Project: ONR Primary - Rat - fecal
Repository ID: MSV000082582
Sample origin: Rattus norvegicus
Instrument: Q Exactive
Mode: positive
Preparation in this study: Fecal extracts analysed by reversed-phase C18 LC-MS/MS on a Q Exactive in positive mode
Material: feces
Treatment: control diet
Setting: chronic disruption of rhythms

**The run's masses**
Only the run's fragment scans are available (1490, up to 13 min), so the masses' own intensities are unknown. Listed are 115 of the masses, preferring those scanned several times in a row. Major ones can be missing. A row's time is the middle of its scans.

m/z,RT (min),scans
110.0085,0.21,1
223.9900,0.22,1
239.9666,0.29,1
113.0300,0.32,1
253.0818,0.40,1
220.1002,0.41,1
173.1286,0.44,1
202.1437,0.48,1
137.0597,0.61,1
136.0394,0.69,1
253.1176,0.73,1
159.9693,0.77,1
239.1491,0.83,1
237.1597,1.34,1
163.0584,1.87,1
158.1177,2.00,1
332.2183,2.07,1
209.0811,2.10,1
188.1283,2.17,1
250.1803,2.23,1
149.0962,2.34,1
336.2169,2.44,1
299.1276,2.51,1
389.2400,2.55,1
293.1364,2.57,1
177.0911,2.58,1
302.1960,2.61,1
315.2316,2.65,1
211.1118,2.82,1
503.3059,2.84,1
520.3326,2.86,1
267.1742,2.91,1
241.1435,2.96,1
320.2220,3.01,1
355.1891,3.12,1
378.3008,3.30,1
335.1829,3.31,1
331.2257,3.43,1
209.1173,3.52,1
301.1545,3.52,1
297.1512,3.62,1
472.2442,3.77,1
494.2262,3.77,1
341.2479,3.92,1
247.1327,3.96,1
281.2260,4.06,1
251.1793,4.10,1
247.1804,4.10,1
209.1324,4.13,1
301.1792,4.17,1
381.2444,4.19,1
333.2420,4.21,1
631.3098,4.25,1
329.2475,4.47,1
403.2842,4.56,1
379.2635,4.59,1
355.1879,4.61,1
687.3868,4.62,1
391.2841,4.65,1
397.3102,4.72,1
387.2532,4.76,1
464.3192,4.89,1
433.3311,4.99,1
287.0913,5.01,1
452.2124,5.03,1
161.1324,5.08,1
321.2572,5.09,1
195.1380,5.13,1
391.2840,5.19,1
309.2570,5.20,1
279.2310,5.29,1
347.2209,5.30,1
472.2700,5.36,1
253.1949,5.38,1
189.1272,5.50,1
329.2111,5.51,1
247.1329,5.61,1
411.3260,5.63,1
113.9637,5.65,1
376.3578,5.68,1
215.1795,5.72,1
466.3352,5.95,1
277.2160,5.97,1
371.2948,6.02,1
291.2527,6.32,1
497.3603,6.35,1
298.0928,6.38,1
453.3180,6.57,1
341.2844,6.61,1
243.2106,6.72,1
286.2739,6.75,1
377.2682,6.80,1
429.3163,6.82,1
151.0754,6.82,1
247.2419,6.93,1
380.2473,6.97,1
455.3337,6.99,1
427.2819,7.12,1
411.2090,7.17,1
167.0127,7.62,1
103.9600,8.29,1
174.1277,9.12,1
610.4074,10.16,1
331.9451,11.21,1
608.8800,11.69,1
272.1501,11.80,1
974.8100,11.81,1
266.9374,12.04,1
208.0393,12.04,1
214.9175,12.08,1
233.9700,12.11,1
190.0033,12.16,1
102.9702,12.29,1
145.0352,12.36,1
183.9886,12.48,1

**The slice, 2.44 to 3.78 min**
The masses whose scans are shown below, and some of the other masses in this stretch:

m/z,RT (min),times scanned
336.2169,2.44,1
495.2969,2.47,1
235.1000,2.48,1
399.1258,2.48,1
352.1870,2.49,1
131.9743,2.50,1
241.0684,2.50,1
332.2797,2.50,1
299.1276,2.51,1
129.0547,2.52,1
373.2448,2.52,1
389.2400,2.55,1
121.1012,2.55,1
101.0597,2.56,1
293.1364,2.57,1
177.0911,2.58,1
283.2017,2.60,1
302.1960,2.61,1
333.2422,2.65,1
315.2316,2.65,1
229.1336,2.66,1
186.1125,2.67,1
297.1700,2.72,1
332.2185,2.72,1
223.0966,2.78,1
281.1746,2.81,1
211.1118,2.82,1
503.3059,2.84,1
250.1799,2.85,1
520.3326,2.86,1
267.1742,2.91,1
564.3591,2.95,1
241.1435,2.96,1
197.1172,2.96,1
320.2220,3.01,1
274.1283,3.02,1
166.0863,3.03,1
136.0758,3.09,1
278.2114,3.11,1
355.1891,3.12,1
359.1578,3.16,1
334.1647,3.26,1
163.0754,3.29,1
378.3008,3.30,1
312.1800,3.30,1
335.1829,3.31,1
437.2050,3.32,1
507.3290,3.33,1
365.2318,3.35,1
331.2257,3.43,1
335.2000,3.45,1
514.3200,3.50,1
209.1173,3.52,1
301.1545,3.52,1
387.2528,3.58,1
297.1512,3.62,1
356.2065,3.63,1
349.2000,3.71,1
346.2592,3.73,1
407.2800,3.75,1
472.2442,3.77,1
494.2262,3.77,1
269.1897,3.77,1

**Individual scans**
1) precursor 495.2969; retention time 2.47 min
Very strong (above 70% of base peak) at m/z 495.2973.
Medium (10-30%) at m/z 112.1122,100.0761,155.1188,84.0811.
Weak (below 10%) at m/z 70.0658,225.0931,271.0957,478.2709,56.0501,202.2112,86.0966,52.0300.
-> Neutral losses: NH3 to 478.2709. Likely formula C28H38N4O4 ([M+H]+, ion C28H39N4O4+). Estimated probability 0.89.
Structure candidates for C28H38N4O4 [M+H]+, most likely first:
O=C1CC2NCCCNCCCCN(CCCN1)C(=O)CCc1ccc(O)c(c1)Oc1ccc2cc1 (in silico), p=13%
O=C1CC(c2ccc(O)cc2)NCCCNCCCCN(C(=O)C=Cc2ccc(O)cc2)CCCN1, p=3%
something else, p=84%

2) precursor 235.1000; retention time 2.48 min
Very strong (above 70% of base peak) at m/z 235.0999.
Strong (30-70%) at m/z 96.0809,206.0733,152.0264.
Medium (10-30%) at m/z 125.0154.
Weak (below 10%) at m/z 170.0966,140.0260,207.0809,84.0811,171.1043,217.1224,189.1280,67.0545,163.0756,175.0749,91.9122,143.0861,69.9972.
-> Fragments with one fitting formula: 170.0966 C12H12N+, 96.0809 C6H10N+. Formula candidates: C13H16ClN2+, score 0.57. The first would be C13H15ClN2 as [M+H]+.

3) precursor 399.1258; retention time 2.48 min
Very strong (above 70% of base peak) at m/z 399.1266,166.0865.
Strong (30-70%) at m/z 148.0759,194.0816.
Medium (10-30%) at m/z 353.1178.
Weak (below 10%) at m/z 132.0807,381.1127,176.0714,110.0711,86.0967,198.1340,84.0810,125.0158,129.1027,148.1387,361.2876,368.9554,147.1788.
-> Tentatively Riboflavin, Cc1cc2nc3c(=O)[nH]c(=O)nc-3n(CC(O)C(O)C(O)CO)c2cc1C (C17H20N4O6, [M+Na]+). Another ion of the same compound would help confirm this. Estimated probability 0.51.

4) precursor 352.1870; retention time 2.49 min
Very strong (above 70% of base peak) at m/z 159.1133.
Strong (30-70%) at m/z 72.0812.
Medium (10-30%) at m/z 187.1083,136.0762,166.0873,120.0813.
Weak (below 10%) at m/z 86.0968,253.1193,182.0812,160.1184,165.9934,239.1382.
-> [M+H]+ of C17H25N3O5; a weak lead is Val-Ser-Phe, CC(C)C(N)C(=O)NC(CO)C(=O)NC(Cc1ccccc1)C(=O)O or something close to it. Estimated probability 0.67. Class: Polypeptides.

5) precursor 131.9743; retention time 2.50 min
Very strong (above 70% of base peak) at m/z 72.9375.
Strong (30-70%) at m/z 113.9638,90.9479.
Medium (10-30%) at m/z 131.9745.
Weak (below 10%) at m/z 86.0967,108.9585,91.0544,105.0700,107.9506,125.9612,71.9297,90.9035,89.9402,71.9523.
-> Reads as inorganic or metal-containing ion. Estimated probability 0.80.

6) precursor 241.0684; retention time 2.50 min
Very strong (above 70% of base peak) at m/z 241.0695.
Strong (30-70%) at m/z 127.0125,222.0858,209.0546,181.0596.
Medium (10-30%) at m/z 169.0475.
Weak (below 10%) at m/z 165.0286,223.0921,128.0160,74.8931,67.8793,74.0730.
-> Tentative composition C9H14NaO6+. This scan alone may not settle the call.

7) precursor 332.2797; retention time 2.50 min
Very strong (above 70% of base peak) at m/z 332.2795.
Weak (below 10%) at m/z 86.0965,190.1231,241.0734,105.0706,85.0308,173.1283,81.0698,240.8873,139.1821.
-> Tentative composition C18H38NO4+. This scan alone may not settle the call.

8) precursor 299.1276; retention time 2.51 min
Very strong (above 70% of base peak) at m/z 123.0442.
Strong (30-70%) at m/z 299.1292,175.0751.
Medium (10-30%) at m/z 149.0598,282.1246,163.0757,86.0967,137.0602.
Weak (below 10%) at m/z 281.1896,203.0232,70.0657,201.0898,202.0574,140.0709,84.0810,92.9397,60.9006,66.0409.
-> Fragments with one fitting formula: 140.0709 C7H10NO2+, 137.0602 C8H9O2+, 123.0442 C7H7O2+, 86.0967 C5H12N+, 70.0657 C4H8N+.

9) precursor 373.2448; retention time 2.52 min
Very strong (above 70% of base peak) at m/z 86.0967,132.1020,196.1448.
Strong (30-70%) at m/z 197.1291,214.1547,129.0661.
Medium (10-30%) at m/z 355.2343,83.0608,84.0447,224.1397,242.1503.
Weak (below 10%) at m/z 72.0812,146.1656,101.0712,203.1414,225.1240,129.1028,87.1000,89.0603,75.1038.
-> Neutral losses: H2O to 355.2343. Likely formula C17H32N4O5 ([M+H]+, ion C17H33N4O5+). Estimated probability 0.98.
Structure candidates for C17H32N4O5 [M+H]+, most likely first:
Gln-Ile-Leu, CCC(C)C(NC(=O)C(N)CCC(N)=O)C(=O)NC(CC(C)C)C(=O)O, p=8%
Gln-Leu-Ile, CCC(C)C(NC(=O)C(CC(C)C)NC(=O)C(N)CCC(N)=O)C(=O)O, p=5%
Gln-Leu-Leu, CC(C)CC(NC(=O)C(CC(C)C)NC(=O)C(N)CCC(N)=O)C(=O)O, p=5%
something else, p=82%

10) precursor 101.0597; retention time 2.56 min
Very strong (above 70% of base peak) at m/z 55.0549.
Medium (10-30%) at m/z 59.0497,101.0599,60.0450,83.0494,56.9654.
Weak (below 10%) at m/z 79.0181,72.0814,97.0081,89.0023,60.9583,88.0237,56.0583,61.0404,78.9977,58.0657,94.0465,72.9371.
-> Composition C5H9O2+; not identified further. Estimated probability 1.00. Class: Lactones. May be an in-source fragment.

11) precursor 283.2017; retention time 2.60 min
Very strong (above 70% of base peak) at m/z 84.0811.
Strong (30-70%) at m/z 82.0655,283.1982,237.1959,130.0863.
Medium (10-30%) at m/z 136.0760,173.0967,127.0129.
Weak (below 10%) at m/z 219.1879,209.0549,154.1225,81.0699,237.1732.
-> Composition C15H27N2O3+; not identified further. Estimated probability 0.96. Class: Carboxylic acids and derivatives.

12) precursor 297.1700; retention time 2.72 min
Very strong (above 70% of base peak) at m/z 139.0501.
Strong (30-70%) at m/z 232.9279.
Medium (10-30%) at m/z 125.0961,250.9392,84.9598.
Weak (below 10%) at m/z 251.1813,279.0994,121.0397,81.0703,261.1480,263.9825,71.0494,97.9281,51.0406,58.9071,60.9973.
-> Fragments with one fitting formula: 125.0961 C8H13O+, 81.0703 C6H9+, 71.0494 C4H7O+.

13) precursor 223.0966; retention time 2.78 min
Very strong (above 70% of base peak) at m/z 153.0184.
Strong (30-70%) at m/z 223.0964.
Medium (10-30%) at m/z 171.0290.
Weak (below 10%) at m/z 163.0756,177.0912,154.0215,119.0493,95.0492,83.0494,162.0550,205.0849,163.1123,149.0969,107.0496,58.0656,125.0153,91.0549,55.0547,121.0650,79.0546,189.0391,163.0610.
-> Likely formula C12H14O4 ([M+H]+, ion C12H15O4+). Estimated probability 0.71.
Structure candidates for C12H14O4 [M+H]+, most likely first:
7-methyl-2-propyl-2,3-dihydropyrano[4,3-b]pyran-4,5-dione, CCCC1CC(=O)c2c(cc(C)oc2=O)O1, p=22%
4-hydroxy-6-methyl-3-[(E)-4-methylpent-2-enoyl]pyran-2-one, Cc1cc(O)c(C(=O)C=CC(C)C)c(=O)o1, p=19%
5,7-dihydroxy-2-propyl-2,3-dihydrochromen-4-one, CCCC1CC(=O)c2c(O)cc(O)cc2O1, p=7%
3-hex-2-enoyl-4-hydroxy-6-methylpyran-2-one, CCCC=CC(=O)c1c(O)cc(C)oc1=O, p=4%
Cc1cc2c(c(=O)o1)C(=O)CC(C(C)C)O2, p=3%
something else, p=45%

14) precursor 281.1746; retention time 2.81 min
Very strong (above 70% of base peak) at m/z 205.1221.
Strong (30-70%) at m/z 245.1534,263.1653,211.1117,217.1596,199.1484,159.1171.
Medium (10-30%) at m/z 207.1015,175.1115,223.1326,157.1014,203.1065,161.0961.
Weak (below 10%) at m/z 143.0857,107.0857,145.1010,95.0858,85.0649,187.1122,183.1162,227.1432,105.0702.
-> Likely formula C16H24O4 ([M+H]+, ion C16H25O4+). Estimated probability 0.72.
Structure candidates for C16H24O4 [M+H]+, most likely first:
CC1CCCC=CC2CC(O)CC2C(O)C=CC(=O)O1, p=11%
CC1CCC2C(C)C(=O)OC34CC23C1CCC(C)(O)O4, p=11%
something else, p=78%

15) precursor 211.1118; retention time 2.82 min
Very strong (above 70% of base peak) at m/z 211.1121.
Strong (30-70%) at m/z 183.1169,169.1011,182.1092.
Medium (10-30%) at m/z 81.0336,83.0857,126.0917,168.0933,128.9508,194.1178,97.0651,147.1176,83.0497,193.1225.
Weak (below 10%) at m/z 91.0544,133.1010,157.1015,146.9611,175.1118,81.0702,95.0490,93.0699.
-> Composition C15H15O+; not identified further. Estimated probability 0.98.

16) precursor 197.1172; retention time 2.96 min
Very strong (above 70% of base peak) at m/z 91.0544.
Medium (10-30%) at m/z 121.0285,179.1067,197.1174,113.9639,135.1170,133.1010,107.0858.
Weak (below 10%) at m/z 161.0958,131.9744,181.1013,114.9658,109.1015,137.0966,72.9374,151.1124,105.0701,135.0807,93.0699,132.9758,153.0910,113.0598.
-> Composition C11H17O3+; not identified further. Estimated probability 1.00.

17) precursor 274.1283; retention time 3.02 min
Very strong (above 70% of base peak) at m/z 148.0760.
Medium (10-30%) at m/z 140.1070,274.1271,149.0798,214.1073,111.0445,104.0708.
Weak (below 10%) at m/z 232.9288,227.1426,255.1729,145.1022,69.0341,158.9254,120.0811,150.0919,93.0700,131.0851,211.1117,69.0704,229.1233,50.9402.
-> Neutral losses: C2H4O2 to 214.1073. Composition C12H20NO6+; not identified further. This scan alone may not settle the call. Estimated probability 0.91.

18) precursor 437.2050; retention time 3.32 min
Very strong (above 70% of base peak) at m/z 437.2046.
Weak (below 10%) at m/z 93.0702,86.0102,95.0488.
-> Likely formula C23H30N2O5 ([M+Na]+, ion C23H30N2NaO5+). Estimated probability 0.93. Class: Phenols. Another ion of the same compound would help confirm this.

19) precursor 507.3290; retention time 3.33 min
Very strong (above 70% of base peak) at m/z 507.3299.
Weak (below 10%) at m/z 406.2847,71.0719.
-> Likely formula C27H48O7 ([M+Na]+, ion C27H48NaO7+). Estimated probability 0.92. Class: Steroids and steroid derivatives. Another ion of the same compound would help confirm this.

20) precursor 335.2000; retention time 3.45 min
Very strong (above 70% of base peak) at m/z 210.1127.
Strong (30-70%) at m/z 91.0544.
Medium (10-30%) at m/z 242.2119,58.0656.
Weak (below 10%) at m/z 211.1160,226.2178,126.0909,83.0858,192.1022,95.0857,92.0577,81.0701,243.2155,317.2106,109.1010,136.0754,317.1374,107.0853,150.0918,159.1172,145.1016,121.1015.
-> Fragments with one fitting formula: 91.0544 C7H7+, 83.0858 C6H11+, 58.0656 C3H8N+. Formula candidates: C15H31N2O4S+, score 0.16.

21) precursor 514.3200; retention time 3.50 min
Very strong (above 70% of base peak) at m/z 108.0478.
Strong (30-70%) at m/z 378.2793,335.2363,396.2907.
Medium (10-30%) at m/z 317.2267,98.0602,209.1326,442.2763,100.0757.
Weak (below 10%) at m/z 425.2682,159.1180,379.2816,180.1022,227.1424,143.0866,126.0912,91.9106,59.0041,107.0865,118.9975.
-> Likely formula C27H47NO6S ([M+H]+, ion C27H48NO6S+). Estimated probability 0.90. Class: Steroids and steroid derivatives.
Structure candidates for C27H47NO6S [M+H]+, most likely first:
CC(CCC(=O)NCCS(C)=O)C1CCC2C3C(O)C(O)C4CC(O)CCC4(C)C3CC(O)C12C (in silico), p=12%
something else, p=88%

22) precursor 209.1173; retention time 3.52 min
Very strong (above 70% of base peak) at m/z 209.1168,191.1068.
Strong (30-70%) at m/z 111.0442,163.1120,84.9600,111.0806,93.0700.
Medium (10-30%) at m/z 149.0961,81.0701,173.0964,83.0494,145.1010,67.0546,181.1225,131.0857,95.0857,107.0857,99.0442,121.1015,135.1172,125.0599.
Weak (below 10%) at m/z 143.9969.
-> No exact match. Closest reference: 5-(6-Methyl-6-hydroxyheptyl)furan-2(5H)-one, CC(C)(O)CCCCCC1C=CC(=O)O1 ([M+H-H2O]+ 195.1380), shifted by +13.9793 (+O -H2). Ion formula C12H17O3+. The link is tentative.

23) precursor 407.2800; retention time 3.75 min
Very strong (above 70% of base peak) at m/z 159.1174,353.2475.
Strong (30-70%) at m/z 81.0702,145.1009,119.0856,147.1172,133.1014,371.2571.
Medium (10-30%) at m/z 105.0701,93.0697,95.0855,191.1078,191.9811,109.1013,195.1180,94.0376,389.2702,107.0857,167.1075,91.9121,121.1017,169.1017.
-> Composition C24H39O5+; not identified further. Estimated probability 0.95. Class: Steroids and steroid derivatives.

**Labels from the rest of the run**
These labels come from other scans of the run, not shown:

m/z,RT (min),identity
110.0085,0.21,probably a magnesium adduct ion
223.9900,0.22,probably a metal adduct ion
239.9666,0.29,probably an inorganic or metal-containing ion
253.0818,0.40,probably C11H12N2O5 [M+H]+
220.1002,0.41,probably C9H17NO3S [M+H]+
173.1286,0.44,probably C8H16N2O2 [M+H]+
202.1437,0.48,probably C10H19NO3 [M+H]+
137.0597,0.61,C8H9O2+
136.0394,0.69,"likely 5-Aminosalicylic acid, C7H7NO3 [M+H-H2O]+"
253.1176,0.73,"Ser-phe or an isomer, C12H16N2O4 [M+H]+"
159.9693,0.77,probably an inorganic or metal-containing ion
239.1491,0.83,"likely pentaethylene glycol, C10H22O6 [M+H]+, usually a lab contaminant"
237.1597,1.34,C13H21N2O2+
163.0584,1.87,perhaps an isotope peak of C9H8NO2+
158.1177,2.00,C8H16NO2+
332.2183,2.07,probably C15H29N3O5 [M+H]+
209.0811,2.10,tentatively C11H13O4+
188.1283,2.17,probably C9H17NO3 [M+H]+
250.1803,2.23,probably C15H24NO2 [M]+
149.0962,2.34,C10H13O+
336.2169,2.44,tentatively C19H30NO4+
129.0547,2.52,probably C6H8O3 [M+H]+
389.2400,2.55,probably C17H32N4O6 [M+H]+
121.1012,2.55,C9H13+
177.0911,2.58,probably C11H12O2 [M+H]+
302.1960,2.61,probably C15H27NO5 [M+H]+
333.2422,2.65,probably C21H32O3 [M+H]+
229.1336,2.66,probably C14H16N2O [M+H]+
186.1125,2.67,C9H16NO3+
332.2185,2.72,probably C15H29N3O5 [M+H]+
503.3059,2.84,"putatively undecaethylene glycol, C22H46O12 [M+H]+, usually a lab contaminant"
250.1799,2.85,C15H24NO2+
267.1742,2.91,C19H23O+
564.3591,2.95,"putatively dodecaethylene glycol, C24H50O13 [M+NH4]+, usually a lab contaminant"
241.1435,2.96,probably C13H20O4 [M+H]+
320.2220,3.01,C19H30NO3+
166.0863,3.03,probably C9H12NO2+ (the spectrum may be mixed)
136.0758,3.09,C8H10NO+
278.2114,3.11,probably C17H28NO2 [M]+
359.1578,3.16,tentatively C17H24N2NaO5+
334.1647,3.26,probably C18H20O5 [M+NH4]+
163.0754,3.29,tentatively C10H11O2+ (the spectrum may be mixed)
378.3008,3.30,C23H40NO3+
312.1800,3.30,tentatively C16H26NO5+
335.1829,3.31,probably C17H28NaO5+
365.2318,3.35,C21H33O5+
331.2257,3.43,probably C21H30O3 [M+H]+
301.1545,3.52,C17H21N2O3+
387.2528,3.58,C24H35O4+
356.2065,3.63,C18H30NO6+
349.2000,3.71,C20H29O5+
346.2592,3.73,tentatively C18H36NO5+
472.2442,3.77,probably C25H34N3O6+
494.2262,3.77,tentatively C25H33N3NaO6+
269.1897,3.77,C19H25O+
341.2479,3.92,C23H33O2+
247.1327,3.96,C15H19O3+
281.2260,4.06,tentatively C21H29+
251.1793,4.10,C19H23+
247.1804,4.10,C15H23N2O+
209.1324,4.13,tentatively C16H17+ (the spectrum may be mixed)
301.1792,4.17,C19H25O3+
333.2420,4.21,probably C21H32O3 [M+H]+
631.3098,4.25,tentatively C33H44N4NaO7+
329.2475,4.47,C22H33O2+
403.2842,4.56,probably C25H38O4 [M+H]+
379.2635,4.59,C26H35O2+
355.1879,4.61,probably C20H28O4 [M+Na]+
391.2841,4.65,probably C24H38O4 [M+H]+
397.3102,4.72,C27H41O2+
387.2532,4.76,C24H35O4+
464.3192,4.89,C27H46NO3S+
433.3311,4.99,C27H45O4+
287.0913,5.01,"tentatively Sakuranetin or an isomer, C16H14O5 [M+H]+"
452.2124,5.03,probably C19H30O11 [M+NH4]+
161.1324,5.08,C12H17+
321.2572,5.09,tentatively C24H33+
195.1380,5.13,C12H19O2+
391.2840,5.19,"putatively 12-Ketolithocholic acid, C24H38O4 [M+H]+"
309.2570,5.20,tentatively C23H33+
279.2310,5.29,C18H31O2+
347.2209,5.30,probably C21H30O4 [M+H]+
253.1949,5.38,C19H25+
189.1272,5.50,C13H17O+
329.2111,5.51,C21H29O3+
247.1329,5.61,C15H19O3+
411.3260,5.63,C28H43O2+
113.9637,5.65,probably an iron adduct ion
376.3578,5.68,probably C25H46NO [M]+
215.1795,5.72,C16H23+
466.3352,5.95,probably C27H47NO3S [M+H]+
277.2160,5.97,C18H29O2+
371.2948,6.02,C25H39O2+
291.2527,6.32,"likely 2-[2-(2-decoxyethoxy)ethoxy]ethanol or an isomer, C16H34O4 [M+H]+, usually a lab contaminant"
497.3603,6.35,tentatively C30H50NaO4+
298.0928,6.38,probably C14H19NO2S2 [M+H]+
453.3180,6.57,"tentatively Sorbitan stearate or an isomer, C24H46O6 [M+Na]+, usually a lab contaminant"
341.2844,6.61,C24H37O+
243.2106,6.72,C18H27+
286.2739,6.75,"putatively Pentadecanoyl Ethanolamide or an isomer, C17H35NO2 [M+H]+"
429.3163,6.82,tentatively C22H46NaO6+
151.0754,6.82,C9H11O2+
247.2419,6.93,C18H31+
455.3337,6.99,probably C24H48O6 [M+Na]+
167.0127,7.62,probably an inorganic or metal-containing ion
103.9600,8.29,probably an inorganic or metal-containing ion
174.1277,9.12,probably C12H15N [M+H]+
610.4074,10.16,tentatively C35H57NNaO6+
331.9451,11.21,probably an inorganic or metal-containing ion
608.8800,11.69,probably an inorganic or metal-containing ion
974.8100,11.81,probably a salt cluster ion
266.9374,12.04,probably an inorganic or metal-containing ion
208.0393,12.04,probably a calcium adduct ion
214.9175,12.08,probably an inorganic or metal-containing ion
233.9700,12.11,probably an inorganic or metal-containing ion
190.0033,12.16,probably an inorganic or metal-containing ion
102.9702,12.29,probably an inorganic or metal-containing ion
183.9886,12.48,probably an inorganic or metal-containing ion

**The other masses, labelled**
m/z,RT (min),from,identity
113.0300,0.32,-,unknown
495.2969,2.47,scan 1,probably C28H38N4O4 [M+H]+
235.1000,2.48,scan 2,unknown
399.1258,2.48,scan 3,"tentatively Riboflavin, C17H20N4O6 [M+Na]+"
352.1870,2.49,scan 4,"tentatively Val-Ser-Phe or an isomer, C17H25N3O5 [M+H]+"
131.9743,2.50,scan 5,probably an inorganic or metal-containing ion
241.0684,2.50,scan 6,tentatively C9H14NaO6+
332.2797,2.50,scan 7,tentatively C18H38NO4+
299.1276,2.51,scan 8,unknown
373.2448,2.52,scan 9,probably C17H32N4O5 [M+H]+
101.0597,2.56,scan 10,C5H9O2+
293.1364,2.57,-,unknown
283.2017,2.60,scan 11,C15H27N2O3+
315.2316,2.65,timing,probably [M+H-H2O]+ of the molecule that gives 333.2422 (C21H32O3)
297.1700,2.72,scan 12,unknown
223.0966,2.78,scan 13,probably C12H14O4 [M+H]+
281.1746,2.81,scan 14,probably C16H24O4 [M+H]+
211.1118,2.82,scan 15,C15H15O+
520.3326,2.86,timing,"probably [M+NH4]+ of the molecule that gives 503.3059 (putatively undecaethylene glycol), usually a lab contaminant"
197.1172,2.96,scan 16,C11H17O3+
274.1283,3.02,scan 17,probably C12H20NO6+
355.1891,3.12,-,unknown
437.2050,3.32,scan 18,probably C23H30N2O5 [M+Na]+
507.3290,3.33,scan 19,probably C27H48O7 [M+Na]+
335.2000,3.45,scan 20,unknown
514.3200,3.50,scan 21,probably C27H47NO6S [M+H]+
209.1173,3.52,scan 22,C12H17O3+
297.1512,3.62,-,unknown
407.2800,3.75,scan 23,C24H39O5+
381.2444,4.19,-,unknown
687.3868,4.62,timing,probably [2M+Na]+ of the molecule that gives 355.1879 (C20H28O4)
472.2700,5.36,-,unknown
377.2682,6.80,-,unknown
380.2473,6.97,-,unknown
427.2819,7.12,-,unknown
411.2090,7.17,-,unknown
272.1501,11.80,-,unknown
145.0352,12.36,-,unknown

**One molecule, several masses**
- At 2.65 min, 2 masses probably come from one molecule, C21H32O3: 333.2422 [M+H]+ and 315.2316 [M+H-H2O]+.
- At 2.84 min, 2 masses probably come from one molecule, putatively undecaethylene glycol (C22H46O12), usually a lab contaminant: 503.3059 [M+H]+ and 520.3326 [M+NH4]+.
- At 4.61 min, 2 masses probably come from one molecule, C20H28O4: 355.1879 [M+Na]+ and 687.3868 [2M+Na]+.